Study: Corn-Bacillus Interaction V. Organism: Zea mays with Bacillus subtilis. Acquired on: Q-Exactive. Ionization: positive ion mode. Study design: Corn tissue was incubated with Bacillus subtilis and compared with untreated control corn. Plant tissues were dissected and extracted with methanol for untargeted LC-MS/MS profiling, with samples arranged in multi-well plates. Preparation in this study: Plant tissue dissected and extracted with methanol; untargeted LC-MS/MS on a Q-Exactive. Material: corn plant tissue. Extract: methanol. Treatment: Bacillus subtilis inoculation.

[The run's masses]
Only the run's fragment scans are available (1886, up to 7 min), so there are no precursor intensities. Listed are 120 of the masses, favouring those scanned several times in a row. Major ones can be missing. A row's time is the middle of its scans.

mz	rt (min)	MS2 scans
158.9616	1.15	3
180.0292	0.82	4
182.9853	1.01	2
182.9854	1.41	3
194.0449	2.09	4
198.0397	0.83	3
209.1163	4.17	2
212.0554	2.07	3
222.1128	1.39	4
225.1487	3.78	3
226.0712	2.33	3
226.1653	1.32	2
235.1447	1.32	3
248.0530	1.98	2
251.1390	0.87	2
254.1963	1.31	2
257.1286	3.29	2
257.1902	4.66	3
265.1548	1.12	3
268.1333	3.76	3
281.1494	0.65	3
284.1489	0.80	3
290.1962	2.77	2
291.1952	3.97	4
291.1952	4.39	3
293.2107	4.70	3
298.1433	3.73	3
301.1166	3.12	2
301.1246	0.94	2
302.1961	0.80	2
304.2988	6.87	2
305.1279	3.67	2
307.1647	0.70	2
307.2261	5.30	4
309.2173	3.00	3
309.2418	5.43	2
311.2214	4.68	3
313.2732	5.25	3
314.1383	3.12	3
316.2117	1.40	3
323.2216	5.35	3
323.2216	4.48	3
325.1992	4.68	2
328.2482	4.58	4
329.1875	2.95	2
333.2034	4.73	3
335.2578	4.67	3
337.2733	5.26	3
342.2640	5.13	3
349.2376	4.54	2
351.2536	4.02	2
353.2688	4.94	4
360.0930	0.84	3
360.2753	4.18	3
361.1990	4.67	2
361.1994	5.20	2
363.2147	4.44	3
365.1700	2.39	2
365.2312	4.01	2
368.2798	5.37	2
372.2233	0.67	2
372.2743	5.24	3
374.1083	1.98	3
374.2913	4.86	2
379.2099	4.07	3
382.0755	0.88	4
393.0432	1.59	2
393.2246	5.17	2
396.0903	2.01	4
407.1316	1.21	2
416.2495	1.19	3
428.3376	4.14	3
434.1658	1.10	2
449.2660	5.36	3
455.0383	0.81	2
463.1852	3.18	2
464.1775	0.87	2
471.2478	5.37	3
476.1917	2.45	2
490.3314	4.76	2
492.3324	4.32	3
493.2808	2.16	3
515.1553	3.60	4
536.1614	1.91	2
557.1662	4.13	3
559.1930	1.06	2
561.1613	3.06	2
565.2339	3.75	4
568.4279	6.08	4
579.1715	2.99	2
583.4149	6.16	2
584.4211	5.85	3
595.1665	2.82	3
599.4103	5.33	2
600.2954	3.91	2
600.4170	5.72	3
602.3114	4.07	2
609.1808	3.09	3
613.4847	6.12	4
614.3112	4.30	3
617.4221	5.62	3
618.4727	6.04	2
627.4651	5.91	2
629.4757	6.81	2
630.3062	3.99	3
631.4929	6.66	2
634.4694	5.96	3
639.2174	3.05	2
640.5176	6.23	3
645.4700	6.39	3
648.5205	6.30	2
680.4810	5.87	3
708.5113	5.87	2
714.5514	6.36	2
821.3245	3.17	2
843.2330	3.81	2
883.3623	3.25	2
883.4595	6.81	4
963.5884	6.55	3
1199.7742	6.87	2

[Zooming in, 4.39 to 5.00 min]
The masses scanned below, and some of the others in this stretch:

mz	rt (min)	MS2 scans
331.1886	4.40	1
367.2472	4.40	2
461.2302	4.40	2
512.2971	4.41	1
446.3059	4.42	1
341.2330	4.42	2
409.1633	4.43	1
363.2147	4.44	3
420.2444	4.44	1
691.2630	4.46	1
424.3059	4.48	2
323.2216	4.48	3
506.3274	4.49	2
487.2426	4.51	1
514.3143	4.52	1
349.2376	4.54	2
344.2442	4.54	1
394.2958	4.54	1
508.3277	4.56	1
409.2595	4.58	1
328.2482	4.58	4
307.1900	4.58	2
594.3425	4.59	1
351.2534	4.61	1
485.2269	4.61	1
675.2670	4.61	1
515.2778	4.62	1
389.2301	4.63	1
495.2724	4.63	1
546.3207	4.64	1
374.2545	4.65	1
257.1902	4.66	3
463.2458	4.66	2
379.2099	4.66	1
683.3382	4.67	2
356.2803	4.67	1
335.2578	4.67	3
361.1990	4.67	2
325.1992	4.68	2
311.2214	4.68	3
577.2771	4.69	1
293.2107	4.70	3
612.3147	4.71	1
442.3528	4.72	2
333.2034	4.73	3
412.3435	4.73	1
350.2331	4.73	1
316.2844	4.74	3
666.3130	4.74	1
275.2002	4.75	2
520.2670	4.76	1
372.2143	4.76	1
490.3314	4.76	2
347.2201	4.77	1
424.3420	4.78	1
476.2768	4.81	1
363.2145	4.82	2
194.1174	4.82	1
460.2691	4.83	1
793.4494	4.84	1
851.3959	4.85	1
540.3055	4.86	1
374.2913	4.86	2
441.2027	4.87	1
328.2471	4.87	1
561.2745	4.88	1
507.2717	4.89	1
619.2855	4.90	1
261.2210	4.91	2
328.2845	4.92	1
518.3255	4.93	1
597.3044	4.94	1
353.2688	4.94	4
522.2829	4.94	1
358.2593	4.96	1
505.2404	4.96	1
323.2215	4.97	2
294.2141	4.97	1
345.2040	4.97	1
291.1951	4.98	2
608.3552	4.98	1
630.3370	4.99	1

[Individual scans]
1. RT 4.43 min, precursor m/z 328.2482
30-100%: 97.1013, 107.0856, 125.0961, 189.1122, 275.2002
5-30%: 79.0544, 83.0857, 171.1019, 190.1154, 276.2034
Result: Likely formula C18H30O4 ([M+NH4]+, ion C18H34NO4+).
Annotated peaks:
  275.2002 C18H27O2+ (2 H2O + NH3 lost)
  189.1122 C9H17O4+
  171.1019 C9H15O3+
  125.0961 C8H13O+
  107.0856 C8H11+
  97.1013 C7H13+
  83.0857 C6H11+
  79.0544 C6H7+

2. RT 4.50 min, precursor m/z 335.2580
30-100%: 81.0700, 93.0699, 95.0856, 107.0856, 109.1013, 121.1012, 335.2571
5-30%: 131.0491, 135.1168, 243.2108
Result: Ion formula C21H35O3+; adduct and structure open.
Annotated peaks:
  335.2571 precursor
  243.2108 C18H27+ (C3H8O3 lost)
  135.1168 C10H15+
  131.0491 C9H7O+
  109.1013 C8H13+
  107.0856 C8H11+
  95.0856 C7H11+
  93.0699 C7H9+
  81.0700 C6H9+

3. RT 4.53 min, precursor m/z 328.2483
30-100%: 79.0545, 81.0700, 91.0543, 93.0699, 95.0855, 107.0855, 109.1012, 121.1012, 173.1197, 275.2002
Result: Ion formula C18H34NO4+; adduct and structure open.
Annotated peaks:
  275.2002 C18H27O2+ (2 H2O + NH3 lost)
  173.1197 C12H15N+•
  109.1012 C8H13+
  107.0855 C8H11+
  95.0855 C7H11+
  93.0699 C7H9+
  91.0543 C7H7+
  81.0700 C6H9+
  79.0545 C6H7+

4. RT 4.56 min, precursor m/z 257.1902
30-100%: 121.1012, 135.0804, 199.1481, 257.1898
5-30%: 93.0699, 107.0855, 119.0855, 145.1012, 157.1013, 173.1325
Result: Ion formula C18H25O+; adduct and structure open.
Annotated peaks:
  257.1898 precursor
  199.1481 C15H19+ (C3H6O lost)
  173.1325 C13H17+ (C5H8O lost)
  157.1013 C12H13+
  145.1012 C11H13+
  135.0804 C9H11O+
  119.0855 C9H11+
  107.0855 C8H11+
  93.0699 C7H9+

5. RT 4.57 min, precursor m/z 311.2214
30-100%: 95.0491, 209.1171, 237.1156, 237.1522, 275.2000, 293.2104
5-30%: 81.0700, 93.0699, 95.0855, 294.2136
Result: Ion formula C18H31O4+; adduct and structure open.
Annotated peaks:
  293.2104 C18H29O3+ (H2O lost)
  275.2000 C18H27O2+ (2 H2O lost)
  209.1171 C12H17O3+
  95.0855 C7H11+
  95.0491 C6H7O+
  93.0699 C7H9+
  81.0700 C6H9+

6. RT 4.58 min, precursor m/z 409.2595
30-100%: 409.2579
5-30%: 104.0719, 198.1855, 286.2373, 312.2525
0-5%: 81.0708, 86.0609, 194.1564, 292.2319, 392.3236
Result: Ion formula probably C23H37O6+. This scan alone may not settle the call.

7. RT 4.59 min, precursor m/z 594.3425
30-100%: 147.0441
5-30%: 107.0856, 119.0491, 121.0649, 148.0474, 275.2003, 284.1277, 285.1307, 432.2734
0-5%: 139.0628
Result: Likely formula C35H47NO7 ([M+H]+, ion C35H48NO7+).
Annotated peaks:
  432.2734 C25H38NO5+
  284.1277 C17H18NO3+
  275.2003 C18H27O2+
  147.0441 C9H7O2+
  121.0649 C8H9O+
  119.0491 C8H7O+
  107.0856 C8H11+

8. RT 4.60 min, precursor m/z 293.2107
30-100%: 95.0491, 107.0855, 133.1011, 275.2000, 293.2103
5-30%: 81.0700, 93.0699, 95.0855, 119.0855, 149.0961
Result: Ion formula C18H29O3+; adduct and structure open.
Annotated peaks:
  293.2103 precursor
  275.2000 C18H27O2+ (H2O lost)
  149.0961 C10H13O+
  133.1011 C10H13+
  119.0855 C9H11+
  107.0855 C8H11+
  95.0855 C7H11+
  95.0491 C6H7O+
  93.0699 C7H9+
  81.0700 C6H9+

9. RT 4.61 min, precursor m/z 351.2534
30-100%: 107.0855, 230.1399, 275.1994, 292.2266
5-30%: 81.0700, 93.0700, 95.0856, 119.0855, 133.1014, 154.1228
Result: Ion formula probably C21H35O4+.
Structure candidates, most likely first:
  Beta-Cortol, CC12CCC(O)CC1CCC1C2C(O)CC2(C)C1CCC2(O)C(O)CO as [M+H-H2O]+: 7%
  Tetrahydrocorticosterone, CC12CC(O)C3C(CCC4CC(O)CCC43C)C1CCC2C(=O)CO as [M+H]+: 3%
  none of these: 90%
Annotated peaks:
  275.1994 C18H27O2+ (C3H8O2 lost)
  133.1014 C10H13+
  119.0855 C9H11+
  107.0855 C8H11+
  95.0856 C7H11+
  93.0700 C7H9+
  81.0700 C6H9+

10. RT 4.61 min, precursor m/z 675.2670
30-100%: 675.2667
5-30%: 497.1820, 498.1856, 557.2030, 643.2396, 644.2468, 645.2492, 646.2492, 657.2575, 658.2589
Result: Losses from the precursor: H2O to 657.2575, CH4O to 643.2396. Candidate ion formulas, none certain: C38H40N2NaO8+, score 0.30.

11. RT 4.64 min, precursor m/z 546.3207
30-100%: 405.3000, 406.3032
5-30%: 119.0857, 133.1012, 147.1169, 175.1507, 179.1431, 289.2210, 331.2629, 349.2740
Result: Ion formula C27H49NO8P+; adduct and structure open.
Annotated peaks:
  405.3000 C25H41O4+
  349.2740 C22H37O3+
  331.2629 C22H35O2+
  179.1431 C12H19O+
  147.1169 C11H15+
  133.1012 C10H13+
  119.0857 C9H11+

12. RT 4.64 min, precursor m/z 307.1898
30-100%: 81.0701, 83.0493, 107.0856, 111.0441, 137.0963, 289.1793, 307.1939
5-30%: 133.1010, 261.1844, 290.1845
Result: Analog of 8-[3-oxo-2-[(E)-pent-2-enyl]cyclopenten-1-yl]octanoic acid (CCC=CCC1=C(CCCCCCCC(=O)O)CCC1=O); mass difference +13.9793, +O -H2. 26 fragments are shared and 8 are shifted. So [M+H]+ of C18H26O4. Treat the relationship as a lead only.
Annotated peaks:
  307.1939 precursor
  289.1793 C18H25O3+ (H2O lost)
  261.1844 C17H25O2+ (CH2O2 lost)
  137.0963 C9H13O+
  133.1010 C10H13+
  111.0441 C6H7O2+
  107.0856 C8H11+
  81.0701 C6H9+

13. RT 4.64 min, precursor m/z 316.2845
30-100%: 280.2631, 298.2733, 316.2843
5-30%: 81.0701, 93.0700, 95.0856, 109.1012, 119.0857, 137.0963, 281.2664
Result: Likely formula C18H37NO3 ([M+H]+, ion C18H38NO3+).
Annotated peaks:
  316.2843 precursor
  298.2733 C18H36NO2+ (H2O lost)
  280.2631 C18H34NO+ (2 H2O lost)
  137.0963 C9H13O+
  119.0857 C9H11+
  109.1012 C8H13+
  95.0856 C7H11+
  93.0700 C7H9+
  81.0701 C6H9+

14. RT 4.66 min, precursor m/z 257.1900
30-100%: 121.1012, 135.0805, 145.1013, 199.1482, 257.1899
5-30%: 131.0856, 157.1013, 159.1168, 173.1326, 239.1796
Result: Ion formula C18H25O+; adduct and structure open.
Annotated peaks:
  257.1899 precursor
  239.1796 C18H23+ (H2O lost)
  199.1482 C15H19+ (C3H6O lost)
  173.1326 C13H17+ (C5H8O lost)
  159.1168 C12H15+ (C6H10O lost)
  157.1013 C12H13+
  145.1013 C11H13+
  135.0805 C9H11O+
  131.0856 C10H11+

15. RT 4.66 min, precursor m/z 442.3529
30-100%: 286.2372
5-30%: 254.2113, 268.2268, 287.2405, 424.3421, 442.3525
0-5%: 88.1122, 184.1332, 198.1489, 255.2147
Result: Ion formula probably C25H48NO5+.
Annotated peaks:
  442.3525 precursor
  424.3421 C25H46NO4+ (H2O lost)
  286.2372 C16H32NO3+
  268.2268 C16H30NO2+
  254.2113 C15H28NO2+

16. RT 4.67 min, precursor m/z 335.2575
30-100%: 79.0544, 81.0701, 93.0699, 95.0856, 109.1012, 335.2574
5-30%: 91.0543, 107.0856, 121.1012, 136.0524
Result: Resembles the [M+H]+ spectrum of FA 20:3 (m/z 307.2632); the precursor differs by +CO. 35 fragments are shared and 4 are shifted. Formula C21H34O3, [M+H]+. The formula is firmer than the structure.
Annotated peaks:
  335.2574 precursor
  109.1012 C8H13+
  107.0856 C8H11+
  95.0856 C7H11+
  93.0699 C7H9+
  91.0543 C7H7+
  81.0701 C6H9+
  79.0544 C6H7+

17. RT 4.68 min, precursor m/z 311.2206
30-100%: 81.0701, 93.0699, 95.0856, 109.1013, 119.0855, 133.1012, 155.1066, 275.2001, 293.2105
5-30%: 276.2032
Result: Ion formula C18H31O4+; adduct and structure open.
Annotated peaks:
  293.2105 C18H29O3+ (H2O lost)
  275.2001 C18H27O2+ (2 H2O lost)
  155.1066 C9H15O2+
  133.1012 C10H13+
  119.0855 C9H11+
  109.1013 C8H13+
  95.0856 C7H11+
  93.0699 C7H9+
  81.0701 C6H9+

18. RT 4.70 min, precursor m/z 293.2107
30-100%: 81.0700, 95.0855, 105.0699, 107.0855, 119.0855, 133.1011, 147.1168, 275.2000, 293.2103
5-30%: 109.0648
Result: Ion formula C18H29O3+; adduct and structure open. Class: Fatty Acyls.
Annotated peaks:
  293.2103 precursor
  275.2000 C18H27O2+ (H2O lost)
  147.1168 C11H15+
  133.1011 C10H13+
  119.0855 C9H11+
  109.0648 C7H9O+
  107.0855 C8H11+
  105.0699 C8H9+
  95.0855 C7H11+
  81.0700 C6H9+

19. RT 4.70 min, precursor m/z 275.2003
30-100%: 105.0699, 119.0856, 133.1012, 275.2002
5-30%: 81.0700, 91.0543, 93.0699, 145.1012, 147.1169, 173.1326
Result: Ion formula C18H27O2+; adduct and structure open.
Annotated peaks:
  275.2002 precursor
  173.1326 C13H17+
  147.1169 C11H15+
  145.1012 C11H13+
  133.1012 C10H13+
  119.0856 C9H11+
  105.0699 C8H9+
  93.0699 C7H9+
  91.0543 C7H7+
  81.0700 C6H9+

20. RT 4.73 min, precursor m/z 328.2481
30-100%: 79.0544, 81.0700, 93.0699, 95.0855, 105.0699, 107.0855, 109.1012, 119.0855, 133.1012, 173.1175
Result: Likely formula C18H30O4 ([M+NH4]+, ion C18H34NO4+).
Annotated peaks:
  173.1175 C9H17O3+
  133.1012 C10H13+
  119.0855 C9H11+
  109.1012 C8H13+
  107.0855 C8H11+
  105.0699 C8H9+
  95.0855 C7H11+
  93.0699 C7H9+
  81.0700 C6H9+
  79.0544 C6H7+

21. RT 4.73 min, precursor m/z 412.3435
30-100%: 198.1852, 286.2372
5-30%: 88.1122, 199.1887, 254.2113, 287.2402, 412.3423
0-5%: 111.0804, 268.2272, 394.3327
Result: Ion formula C24H46NO4+; adduct and structure open.
Annotated peaks:
  412.3423 precursor
  394.3327 C24H44NO3+ (H2O lost)
  286.2372 C16H32NO3+
  268.2272 C16H30NO2+
  254.2113 C15H28NO2+
  198.1852 C12H24NO+
  111.0804 C7H11O+
  88.1122 C5H14N+

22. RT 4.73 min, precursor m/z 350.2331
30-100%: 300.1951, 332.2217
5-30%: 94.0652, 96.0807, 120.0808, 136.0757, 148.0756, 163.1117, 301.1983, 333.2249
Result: Ion formula C20H32NO4+; adduct and structure open.
Annotated peaks:
  332.2217 C20H30NO3+ (H2O lost)
  300.1951 C19H26NO2+
  163.1117 C11H15O+
  148.0756 C9H10NO+
  136.0757 C8H10NO+
  120.0808 C8H10N+
  96.0807 C6H10N+
  94.0652 C6H8N+

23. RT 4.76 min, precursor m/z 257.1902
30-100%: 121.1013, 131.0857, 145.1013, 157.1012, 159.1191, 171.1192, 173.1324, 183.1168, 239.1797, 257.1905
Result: Ion formula C18H25O+; adduct and structure open.
Annotated peaks:
  257.1905 precursor
  239.1797 C18H23+ (H2O lost)
  183.1168 C14H15+ (C4H10O lost)
  173.1324 C13H17+ (C5H8O lost)
  157.1012 C12H13+
  145.1013 C11H13+
  131.0857 C10H11+

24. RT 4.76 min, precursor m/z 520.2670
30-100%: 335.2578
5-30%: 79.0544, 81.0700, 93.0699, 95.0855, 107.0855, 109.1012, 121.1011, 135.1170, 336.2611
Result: Ion formula C24H43NO9P+; adduct and structure open. Class: Glycerophospholipids.
Annotated peaks:
  335.2578 C21H35O3+
  135.1170 C10H15+
  109.1012 C8H13+
  107.0855 C8H11+
  95.0855 C7H11+
  93.0699 C7H9+
  81.0700 C6H9+
  79.0544 C6H7+

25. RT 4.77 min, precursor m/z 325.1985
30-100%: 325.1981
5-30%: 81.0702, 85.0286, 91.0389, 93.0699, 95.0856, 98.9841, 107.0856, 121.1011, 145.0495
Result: Small ions: 107.0856 C8H11+, 95.0856 C7H11+, 93.0699 C7H9+, 91.0389 C3H7O3+, 85.0286 C4H5O2+, 81.0702 C6H9+.

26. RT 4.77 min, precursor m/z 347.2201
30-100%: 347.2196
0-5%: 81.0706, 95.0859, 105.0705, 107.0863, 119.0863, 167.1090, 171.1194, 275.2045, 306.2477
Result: Ion formula probably C21H31O4+. This scan alone may not settle the call.

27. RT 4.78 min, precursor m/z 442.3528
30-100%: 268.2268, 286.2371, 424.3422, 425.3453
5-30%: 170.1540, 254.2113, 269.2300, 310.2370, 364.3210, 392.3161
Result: Likely formula C25H47NO5 ([M+H]+, ion C25H48NO5+).
Annotated peaks:
  424.3422 C25H46NO4+ (H2O lost)
  392.3161 C24H42NO3+
  364.3210 C23H42NO2+ (C2H6O3 lost)
  310.2370 C18H32NO3+
  286.2371 C16H32NO3+
  268.2268 C16H30NO2+
  254.2113 C15H28NO2+
  170.1540 C10H20NO+

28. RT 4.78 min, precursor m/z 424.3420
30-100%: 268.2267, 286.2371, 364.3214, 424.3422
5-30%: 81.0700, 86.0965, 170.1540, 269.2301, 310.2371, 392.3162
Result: Elutes with scan 27, and together they fit one molecule, C25H47NO5, as [M+H]+ there and [M+H-H2O]+ here. That would make the ion C25H46NO4+.
Annotated peaks:
  424.3422 precursor
  392.3162 C24H42NO3+ (CH4O lost)
  364.3214 C23H42NO2+ (C2H4O2 lost)
  310.2371 C18H32NO3+
  286.2371 C16H32NO3+
  268.2267 C16H30NO2+
  170.1540 C10H20NO+
  86.0965 C5H12N+
  81.0700 C6H9+

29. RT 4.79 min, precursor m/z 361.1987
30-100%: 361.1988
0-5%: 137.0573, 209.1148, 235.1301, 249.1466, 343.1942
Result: Ion formula C19H30NaO5+; adduct and structure open.
Annotated peaks:
  361.1988 precursor
  249.1466 C13H22NaO3+
  235.1301 C12H20NaO3+
  209.1148 C10H18NaO3+
  137.0573 C6H10NaO2+

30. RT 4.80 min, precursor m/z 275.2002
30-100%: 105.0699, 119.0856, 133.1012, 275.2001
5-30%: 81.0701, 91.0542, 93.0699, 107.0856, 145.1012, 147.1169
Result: Ion formula C18H27O2+; adduct and structure open.
Annotated peaks:
  275.2001 precursor
  147.1169 C11H15+
  145.1012 C11H13+
  133.1012 C10H13+
  119.0856 C9H11+
  107.0856 C8H11+
  105.0699 C8H9+
  93.0699 C7H9+
  91.0542 C7H7+
  81.0701 C6H9+

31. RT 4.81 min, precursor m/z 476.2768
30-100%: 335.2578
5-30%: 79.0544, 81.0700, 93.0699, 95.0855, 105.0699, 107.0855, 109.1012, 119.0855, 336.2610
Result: Lipid: LPE 18:3 (C23H42NO7P, [M+H]+). Double-bond position and branching are not determined.
Annotated peaks:
  335.2578 C21H35O3+
  119.0855 C9H11+
  109.1012 C8H13+
  107.0855 C8H11+
  105.0699 C8H9+
  95.0855 C7H11+
  93.0699 C7H9+
  81.0700 C6H9+
  79.0544 C6H7+

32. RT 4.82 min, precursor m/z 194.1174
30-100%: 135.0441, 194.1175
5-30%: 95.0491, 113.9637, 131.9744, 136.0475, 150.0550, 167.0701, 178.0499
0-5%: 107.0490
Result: Ion formula C11H16NO2+; adduct and structure open.
Annotated peaks:
  194.1175 precursor
  150.0550 C8H8NO2+ (C3H8 lost)
  135.0441 C8H7O2+ (C3H9N lost)
  107.0490 C7H7O+ (C4H9NO lost)
  95.0491 C6H7O+ (C5H9NO lost)

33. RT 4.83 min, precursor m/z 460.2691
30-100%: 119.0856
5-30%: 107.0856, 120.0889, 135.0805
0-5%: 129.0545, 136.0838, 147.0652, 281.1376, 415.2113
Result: Likely formula C26H34O6 ([M+NH4]+, ion C26H38NO6+). This scan alone may not settle the call.
Annotated peaks:
  135.0805 C9H11O+
  119.0856 C9H11+
  107.0856 C8H11+

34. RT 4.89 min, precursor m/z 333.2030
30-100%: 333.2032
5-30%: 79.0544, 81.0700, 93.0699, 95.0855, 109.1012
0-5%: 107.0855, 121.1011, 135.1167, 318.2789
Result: Ion formula probably C18H30NaO4+.
Annotated peaks:
  333.2032 precursor
  135.1167 C10H15+
  109.1012 C8H13+
  107.0855 C8H11+
  95.0855 C7H11+
  93.0699 C7H9+
  81.0700 C6H9+
  79.0544 C6H7+

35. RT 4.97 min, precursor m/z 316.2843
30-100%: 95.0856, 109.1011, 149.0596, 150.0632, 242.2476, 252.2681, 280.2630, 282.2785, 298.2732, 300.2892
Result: Likely formula C18H37NO3 ([M+H]+, ion C18H38NO3+).
Annotated peaks:
  298.2732 C18H36NO2+ (H2O lost)
  280.2630 C18H34NO+ (2 H2O lost)
  252.2681 C17H34N+ (CH2O2 + H2O lost)
  242.2476 C15H32NO+ (C3H6O2 lost)
  109.1011 C8H13+
  95.0856 C7H11+

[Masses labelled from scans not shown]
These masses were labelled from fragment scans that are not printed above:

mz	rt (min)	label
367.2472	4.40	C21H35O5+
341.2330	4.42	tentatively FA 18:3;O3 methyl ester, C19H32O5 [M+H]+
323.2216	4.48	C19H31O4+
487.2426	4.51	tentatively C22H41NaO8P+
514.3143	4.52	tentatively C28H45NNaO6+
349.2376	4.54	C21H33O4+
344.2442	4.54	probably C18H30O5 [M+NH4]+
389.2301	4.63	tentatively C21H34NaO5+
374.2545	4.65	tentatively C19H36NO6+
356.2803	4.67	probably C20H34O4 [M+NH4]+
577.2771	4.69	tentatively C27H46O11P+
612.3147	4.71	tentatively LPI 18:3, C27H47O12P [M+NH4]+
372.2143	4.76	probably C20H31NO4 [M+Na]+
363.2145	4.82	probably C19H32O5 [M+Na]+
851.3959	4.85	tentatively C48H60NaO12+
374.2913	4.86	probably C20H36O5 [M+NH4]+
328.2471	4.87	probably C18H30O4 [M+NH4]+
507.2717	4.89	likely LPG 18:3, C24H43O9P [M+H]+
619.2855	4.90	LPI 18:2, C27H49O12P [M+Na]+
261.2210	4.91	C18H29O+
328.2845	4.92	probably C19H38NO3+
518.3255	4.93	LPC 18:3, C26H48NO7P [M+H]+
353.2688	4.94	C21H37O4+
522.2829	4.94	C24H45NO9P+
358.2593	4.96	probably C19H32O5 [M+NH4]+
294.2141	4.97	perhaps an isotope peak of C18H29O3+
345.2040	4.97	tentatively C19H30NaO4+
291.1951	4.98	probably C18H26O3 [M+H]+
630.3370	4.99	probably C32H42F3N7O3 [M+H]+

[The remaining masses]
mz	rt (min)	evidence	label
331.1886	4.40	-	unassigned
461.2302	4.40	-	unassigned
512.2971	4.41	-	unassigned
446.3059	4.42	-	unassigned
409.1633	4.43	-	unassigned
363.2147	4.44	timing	probably [M+Na]+ of the molecule that gives 341.2330 (tentatively FA 18:3;O3 methyl ester)
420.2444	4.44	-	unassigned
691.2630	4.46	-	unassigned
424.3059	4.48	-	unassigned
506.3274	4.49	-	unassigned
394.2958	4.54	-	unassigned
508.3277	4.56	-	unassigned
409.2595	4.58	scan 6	tentatively C23H37O6+
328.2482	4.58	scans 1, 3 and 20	probably C18H30O4 [M+NH4]+
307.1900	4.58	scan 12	probably C18H26O4 [M+H]+
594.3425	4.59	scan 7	probably C35H47NO7 [M+H]+
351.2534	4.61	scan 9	tentatively C21H35O4+
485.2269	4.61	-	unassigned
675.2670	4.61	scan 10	unassigned
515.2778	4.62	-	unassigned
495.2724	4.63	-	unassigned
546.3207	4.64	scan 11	C27H49NO8P+
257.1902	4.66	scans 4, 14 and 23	C18H25O+
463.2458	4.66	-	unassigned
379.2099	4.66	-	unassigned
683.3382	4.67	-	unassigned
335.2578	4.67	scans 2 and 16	probably C21H34O3 [M+H]+
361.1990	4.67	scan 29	C19H30NaO5+
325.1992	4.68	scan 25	unassigned
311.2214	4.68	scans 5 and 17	C18H31O4+
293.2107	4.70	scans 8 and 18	C18H29O3+
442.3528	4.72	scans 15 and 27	probably C25H47NO5 [M+H]+
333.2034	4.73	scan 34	tentatively C18H30NaO4+
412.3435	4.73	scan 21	C24H46NO4+
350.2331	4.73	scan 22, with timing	probably [M+H]+ of the molecule that gives 372.2143 (C20H31NO4)
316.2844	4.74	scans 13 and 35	probably C18H37NO3 [M+H]+
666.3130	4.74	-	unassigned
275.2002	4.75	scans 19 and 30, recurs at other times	C18H27O2+ (perhaps background, or a peak's tail)
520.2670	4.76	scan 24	C24H43NO9P+
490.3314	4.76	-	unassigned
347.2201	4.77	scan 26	tentatively C21H31O4+
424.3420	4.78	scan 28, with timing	probably [M+H-H2O]+ of the molecule that gives 442.3528 (C25H47NO5)
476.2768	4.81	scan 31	LPE 18:3, C23H42NO7P [M+H]+
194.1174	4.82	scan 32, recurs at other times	C11H16NO2+ (perhaps background, or a peak's tail)
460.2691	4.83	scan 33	probably C26H34O6 [M+NH4]+
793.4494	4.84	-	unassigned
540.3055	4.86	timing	probably [M+Na]+ of the molecule that gives 518.3255 (LPC 18:3)
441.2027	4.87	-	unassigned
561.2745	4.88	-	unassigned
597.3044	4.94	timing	probably [M+H]+ of the molecule that gives 619.2855 (LPI 18:2)
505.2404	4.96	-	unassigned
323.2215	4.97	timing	probably [M+H-H2O]+ of the molecule that gives 358.2593 (C19H32O5)
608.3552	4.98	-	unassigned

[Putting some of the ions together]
- At 4.42 min, 2 masses probably come from one molecule, tentatively FA 18:3;O3 methyl ester (C19H32O5): 341.2330 [M+H]+ and 363.2147 [M+Na]+.
- At 4.72 min, 2 masses probably come from one molecule, C25H47NO5: 442.3528 [M+H]+ and 424.3420 [M+H-H2O]+.
- At 4.76 min, 2 masses probably come from one molecule, C20H31NO4: 372.2143 [M+Na]+ and 350.2331 [M+H]+.
- At 4.90 min, 2 masses probably come from one molecule, LPI 18:2 (C27H49O12P): 619.2855 [M+Na]+ and 597.3044 [M+H]+.
- At 4.93 min, 2 masses probably come from one molecule, LPC 18:3 (C26H48NO7P): 518.3255 [M+H]+ and 540.3055 [M+Na]+.
- At 4.96 min, 2 masses probably come from one molecule, C19H32O5: 358.2593 [M+NH4]+ and 323.2215 [M+H-H2O]+.